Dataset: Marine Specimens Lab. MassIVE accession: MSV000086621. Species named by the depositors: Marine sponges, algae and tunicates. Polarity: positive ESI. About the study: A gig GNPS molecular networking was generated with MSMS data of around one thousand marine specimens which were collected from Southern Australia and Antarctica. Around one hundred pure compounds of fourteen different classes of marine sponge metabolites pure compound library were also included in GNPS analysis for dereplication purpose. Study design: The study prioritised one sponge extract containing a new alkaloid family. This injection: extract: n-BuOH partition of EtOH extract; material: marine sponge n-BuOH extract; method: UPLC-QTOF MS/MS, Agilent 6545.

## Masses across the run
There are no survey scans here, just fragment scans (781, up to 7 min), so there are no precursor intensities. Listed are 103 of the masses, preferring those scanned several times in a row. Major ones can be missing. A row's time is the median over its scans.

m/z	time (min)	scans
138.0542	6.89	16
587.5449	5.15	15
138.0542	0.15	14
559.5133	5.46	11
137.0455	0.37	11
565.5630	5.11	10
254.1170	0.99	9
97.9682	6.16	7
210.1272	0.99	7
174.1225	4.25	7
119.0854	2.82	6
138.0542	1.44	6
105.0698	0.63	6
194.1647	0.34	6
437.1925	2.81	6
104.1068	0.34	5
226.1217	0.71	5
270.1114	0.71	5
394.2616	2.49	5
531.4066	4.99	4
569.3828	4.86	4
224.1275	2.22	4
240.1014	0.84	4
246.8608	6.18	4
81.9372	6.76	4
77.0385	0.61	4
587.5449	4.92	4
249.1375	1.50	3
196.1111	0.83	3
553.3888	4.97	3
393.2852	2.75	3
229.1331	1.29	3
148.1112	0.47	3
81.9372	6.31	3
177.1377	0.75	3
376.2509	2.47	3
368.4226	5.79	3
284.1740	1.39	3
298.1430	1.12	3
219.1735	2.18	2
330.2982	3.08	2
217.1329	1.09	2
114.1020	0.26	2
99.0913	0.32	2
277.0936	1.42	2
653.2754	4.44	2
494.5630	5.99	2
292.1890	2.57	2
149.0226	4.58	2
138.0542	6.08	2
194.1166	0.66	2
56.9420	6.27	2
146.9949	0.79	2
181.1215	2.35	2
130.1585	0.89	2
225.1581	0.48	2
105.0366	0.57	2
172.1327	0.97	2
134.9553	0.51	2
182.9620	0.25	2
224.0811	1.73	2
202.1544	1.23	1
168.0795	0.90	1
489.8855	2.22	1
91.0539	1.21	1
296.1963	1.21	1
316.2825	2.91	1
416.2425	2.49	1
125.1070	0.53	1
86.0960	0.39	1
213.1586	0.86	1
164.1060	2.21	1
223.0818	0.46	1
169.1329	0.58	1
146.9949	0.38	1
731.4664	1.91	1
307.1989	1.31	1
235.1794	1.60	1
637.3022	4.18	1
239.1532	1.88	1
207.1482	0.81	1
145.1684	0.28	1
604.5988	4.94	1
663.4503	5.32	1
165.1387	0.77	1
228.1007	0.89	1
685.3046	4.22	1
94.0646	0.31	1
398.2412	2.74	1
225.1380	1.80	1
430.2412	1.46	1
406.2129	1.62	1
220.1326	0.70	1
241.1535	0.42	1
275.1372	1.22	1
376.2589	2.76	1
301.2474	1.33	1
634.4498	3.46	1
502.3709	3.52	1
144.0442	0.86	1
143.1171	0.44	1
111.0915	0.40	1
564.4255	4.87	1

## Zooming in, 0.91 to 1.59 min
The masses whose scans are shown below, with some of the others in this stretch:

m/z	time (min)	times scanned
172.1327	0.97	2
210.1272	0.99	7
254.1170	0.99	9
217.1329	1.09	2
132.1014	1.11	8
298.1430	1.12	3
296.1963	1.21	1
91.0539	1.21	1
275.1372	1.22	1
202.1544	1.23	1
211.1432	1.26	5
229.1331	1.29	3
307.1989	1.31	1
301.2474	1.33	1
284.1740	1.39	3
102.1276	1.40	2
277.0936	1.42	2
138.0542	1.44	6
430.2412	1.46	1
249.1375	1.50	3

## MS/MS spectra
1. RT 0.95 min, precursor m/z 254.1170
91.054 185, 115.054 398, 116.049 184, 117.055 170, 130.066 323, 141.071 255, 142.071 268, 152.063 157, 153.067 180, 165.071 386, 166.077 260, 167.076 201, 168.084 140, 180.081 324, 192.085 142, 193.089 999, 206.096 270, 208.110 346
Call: Ion C16H16NO2+, likely [M+H]+ of C16H15NO2; structure open. Confidence 0.94.

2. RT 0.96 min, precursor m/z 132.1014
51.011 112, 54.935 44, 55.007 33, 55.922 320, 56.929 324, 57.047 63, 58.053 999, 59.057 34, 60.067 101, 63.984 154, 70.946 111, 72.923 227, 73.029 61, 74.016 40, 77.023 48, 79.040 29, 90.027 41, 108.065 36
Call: The ion is C6H14NO2+. Some main peaks are unassigned, so the spectrum may be mixed.

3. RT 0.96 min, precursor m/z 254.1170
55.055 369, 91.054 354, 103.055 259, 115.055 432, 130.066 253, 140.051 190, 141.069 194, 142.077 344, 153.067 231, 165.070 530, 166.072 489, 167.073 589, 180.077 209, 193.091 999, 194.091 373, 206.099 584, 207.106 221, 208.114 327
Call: Tentative composition C16H16NO2+. This scan alone may not settle the call.

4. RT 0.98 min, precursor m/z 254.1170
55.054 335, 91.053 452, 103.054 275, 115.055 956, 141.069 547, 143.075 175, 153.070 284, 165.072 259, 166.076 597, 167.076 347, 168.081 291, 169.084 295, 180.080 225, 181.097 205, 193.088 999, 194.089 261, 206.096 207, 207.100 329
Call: Ion C16H16NO2+, likely [M+H]+ of C16H15NO2; structure open. Confidence 0.93.

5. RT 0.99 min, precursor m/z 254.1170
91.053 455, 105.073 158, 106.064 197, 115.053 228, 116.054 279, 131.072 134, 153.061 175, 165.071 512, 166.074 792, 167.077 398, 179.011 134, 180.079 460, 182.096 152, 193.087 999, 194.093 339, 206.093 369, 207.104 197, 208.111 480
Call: Mass differences fit CH2O2 to 208.111. The ion is C16H16NO2+. This scan alone may not settle the call. Some main peaks are unassigned, so the spectrum may be mixed.

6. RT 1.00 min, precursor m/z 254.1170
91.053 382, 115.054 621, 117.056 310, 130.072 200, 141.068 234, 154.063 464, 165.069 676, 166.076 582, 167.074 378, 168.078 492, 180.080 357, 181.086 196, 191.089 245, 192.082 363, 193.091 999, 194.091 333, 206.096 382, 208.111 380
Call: Mass differences fit CH2O2 to 208.111. Ion C16H16NO2+, likely [M+H]+ of C16H15NO2; structure open. Some main peaks are unassigned, so the spectrum may be mixed.

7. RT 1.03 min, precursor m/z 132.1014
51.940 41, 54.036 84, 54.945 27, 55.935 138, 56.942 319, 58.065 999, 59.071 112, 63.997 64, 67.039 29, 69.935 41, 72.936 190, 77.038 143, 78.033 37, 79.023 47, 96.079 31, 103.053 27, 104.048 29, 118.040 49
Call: Ion C6H14NO2+, likely [M+H]+ of C6H13NO2; structure open. This scan alone may not settle the call. Confidence 0.82.

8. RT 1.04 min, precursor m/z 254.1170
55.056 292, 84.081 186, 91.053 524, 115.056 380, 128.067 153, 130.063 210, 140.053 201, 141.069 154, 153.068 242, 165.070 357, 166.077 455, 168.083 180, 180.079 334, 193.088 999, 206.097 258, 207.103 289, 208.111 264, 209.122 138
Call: Ion C16H16NO2+, likely [M+H]+ of C16H15NO2; structure open. Confidence 0.85.
Candidates for C16H15NO2 [M+H]+, with the chance of each: tesimide, O=C1NC(=O)C2=C(CCCC2)C1=Cc1ccccc1, p=0.23; other, p=0.77

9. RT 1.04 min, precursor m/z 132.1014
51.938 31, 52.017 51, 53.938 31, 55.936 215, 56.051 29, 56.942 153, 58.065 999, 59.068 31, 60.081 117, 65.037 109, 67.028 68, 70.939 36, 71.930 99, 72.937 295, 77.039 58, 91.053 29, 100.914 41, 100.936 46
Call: Ion C6H14NO2+, likely [M+H]+ of C6H13NO2; structure open. Confidence 0.70.

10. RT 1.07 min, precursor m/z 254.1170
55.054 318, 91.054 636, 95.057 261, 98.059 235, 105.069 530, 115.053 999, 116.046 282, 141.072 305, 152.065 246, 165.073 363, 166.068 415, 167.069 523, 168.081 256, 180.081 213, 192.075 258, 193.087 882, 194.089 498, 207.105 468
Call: Ion C16H16NO2+, likely [M+H]+ of C16H15NO2; structure open. Some main peaks are unassigned, so the spectrum may be mixed.

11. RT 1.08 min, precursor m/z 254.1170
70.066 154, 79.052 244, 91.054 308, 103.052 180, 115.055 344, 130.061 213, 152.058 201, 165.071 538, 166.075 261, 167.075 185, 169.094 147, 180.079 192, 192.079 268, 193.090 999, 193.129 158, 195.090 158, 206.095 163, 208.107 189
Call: Ion C16H16NO2+, likely [M+H]+ of C16H15NO2; structure open. Confidence 0.85.
Candidates for C16H15NO2 [M+H]+, with the chance of each: tesimide, O=C1NC(=O)C2=C(CCCC2)C1=Cc1ccccc1, p=0.23; other, p=0.77

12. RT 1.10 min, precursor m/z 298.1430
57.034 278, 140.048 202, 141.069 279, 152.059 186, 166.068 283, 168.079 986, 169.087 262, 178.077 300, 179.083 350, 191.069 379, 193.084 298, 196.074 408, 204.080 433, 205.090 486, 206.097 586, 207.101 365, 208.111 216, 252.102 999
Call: Ion C18H20NO3+, likely [M+H]+ of C18H19NO3; structure open. Confidence 0.81.
Candidates for C18H19NO3 [M+H]+, with the chance of each: 3-[4-[ethoxy(pyridin-3-yl)methyl]phenyl]but-2-enoic acid, CCOC(c1ccc(C(C)=CC(=O)O)cc1)c1cccnc1, p=0.20; ethyl (Z)-3-hydroxy-2-(N-phenylanilino)but-2-enoate, CCOC(=O)C(=C(C)O)N(c1ccccc1)c1ccccc1, p=0.04; other, p=0.76

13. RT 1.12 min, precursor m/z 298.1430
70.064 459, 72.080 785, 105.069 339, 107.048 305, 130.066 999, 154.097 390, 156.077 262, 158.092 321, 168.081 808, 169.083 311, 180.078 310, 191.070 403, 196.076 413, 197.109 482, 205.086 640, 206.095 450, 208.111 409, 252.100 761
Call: Ion C18H20NO3+, likely [M+H]+ of C18H19NO3; structure open. Confidence 0.78.

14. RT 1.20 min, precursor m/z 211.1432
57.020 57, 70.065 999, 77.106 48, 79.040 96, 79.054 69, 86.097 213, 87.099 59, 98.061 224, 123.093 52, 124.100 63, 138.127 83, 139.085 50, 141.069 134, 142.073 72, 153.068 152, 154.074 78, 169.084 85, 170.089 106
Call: The ion is C11H19N2O2+. Confidence 0.99. Class: Carboxylic acids and derivatives.
Candidates for C11H18N2O2 [M+H]+, with the chance of each: Cyclo(proline-leucine), CC(C)CC1NC(=O)C2CCCN2C1=O, p=0.24; other, p=0.76

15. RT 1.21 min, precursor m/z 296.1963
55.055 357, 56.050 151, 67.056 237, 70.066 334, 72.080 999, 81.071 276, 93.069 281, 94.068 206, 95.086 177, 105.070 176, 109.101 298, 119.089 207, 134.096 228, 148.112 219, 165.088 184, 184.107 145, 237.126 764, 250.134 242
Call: Fragments with one fitting formula: 95.086 C7H11+, 81.071 C6H9+, 72.080 C4H10N+, 70.066 C4H8N+, 55.055 C4H7+. Formula: undetermined. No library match.

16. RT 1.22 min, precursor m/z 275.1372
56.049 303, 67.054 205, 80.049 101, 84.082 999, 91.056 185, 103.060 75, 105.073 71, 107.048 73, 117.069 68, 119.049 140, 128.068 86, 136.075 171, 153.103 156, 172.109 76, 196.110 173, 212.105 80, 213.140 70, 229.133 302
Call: Formula only (level 4): C15H18N2O3, [M+H]+.

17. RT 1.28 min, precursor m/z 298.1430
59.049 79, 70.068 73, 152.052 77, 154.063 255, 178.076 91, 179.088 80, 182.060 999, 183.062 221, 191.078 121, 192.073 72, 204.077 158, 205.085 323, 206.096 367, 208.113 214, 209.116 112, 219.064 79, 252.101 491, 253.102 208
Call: Ion C18H20NO3+, likely [M+H]+ of C18H19NO3; structure open. Confidence 0.76.

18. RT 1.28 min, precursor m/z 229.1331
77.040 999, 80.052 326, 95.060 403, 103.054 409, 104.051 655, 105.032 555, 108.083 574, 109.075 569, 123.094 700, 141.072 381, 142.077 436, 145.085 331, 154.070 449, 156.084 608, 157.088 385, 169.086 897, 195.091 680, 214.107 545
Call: Ion C14H17N2O+, likely [M+H]+ of C14H16N2O; structure open. Some main peaks are unassigned, so the spectrum may be mixed.

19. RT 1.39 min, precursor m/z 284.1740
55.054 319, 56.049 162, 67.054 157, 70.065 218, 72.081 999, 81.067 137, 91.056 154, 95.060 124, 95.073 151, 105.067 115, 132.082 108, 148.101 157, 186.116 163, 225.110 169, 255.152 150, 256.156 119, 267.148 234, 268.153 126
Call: Mass differences fit NH3 to 267.148. Fragments with one fitting formula: 72.081 C4H10N+, 70.065 C4H8N+, 67.054 C5H7+, 56.049 C3H6N+, 55.054 C4H7+. Formula: undetermined. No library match.

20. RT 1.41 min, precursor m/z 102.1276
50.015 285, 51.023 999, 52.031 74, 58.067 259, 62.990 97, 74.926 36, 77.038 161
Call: The ion is C6H16N+.

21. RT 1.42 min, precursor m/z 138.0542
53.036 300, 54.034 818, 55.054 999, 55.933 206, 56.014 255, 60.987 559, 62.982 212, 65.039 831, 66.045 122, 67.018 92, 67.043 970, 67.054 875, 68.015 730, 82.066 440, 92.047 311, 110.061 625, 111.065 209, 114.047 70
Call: The ion is C7H8NO2+. Confidence 0.99.

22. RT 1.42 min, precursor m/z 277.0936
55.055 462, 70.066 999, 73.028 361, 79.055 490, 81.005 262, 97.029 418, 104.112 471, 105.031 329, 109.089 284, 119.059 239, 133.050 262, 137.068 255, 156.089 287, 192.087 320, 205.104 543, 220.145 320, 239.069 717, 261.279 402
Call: Mass differences fit C6H12O6 to 97.029. Fragments with one fitting formula: 97.029 C5H5O2+, 79.055 C6H7+, 73.028 C3H5O2+, 70.066 C4H8N+, 55.055 C4H7+. Formula: undetermined. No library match.

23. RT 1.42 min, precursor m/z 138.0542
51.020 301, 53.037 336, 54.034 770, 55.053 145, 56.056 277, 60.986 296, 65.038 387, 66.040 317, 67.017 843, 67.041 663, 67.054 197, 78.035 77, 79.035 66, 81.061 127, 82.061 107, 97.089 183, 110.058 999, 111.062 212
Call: The ion is C7H8NO2+. This scan alone may not settle the call.

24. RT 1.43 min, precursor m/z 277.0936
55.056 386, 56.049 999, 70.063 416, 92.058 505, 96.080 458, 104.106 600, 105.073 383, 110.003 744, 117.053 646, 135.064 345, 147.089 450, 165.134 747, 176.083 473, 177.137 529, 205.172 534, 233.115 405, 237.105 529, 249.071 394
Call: Fragments with one fitting formula: 104.106 C5H14NO+, 56.049 C3H6N+. Formula: undetermined. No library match.

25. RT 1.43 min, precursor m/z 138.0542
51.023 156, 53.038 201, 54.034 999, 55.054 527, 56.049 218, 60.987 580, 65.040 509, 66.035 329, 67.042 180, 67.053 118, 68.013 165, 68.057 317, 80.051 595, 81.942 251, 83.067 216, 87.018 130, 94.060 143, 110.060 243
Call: Mass differences fit CO to 110.060. The ion is C7H8NO2+. This scan alone may not settle the call. Some main peaks are unassigned, so the spectrum may be mixed.

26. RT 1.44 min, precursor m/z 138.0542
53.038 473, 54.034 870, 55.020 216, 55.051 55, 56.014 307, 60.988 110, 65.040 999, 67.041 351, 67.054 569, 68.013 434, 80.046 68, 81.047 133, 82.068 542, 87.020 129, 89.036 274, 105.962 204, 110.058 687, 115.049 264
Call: Mass differences fit CO to 110.058. The ion is C7H8NO2+. This scan alone may not settle the call. Confidence 0.94.

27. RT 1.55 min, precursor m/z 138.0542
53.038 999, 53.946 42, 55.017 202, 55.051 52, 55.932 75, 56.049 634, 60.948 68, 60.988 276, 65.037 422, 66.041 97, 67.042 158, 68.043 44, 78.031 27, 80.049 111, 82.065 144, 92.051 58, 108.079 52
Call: The ion is C7H8NO2+. Confidence 1.00.

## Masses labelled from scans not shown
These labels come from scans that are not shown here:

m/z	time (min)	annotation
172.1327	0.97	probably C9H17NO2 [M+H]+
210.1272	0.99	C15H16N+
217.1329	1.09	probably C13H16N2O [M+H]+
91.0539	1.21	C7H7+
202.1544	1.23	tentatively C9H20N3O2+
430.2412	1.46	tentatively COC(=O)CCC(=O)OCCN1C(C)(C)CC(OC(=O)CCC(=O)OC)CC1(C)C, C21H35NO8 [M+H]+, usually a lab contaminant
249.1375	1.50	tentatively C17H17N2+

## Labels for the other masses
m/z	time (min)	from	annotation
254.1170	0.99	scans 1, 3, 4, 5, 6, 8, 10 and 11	probably C16H15NO2 [M+H]+
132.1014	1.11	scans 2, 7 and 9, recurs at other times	probably C6H13NO2 [M+H]+ (perhaps background, or a peak's tail)
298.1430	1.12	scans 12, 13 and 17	probably C18H19NO3 [M+H]+
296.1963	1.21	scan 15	no label
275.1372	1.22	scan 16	probably C15H18N2O3 [M+H]+
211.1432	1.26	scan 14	C11H19N2O2+
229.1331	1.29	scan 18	probably C14H16N2O [M+H]+ (the spectrum may be mixed)
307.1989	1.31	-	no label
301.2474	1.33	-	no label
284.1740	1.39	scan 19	no label
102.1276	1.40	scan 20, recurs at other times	probably C6H16N+ (perhaps background, or a peak's tail)
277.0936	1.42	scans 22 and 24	no label
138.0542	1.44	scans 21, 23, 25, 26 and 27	C7H8NO2+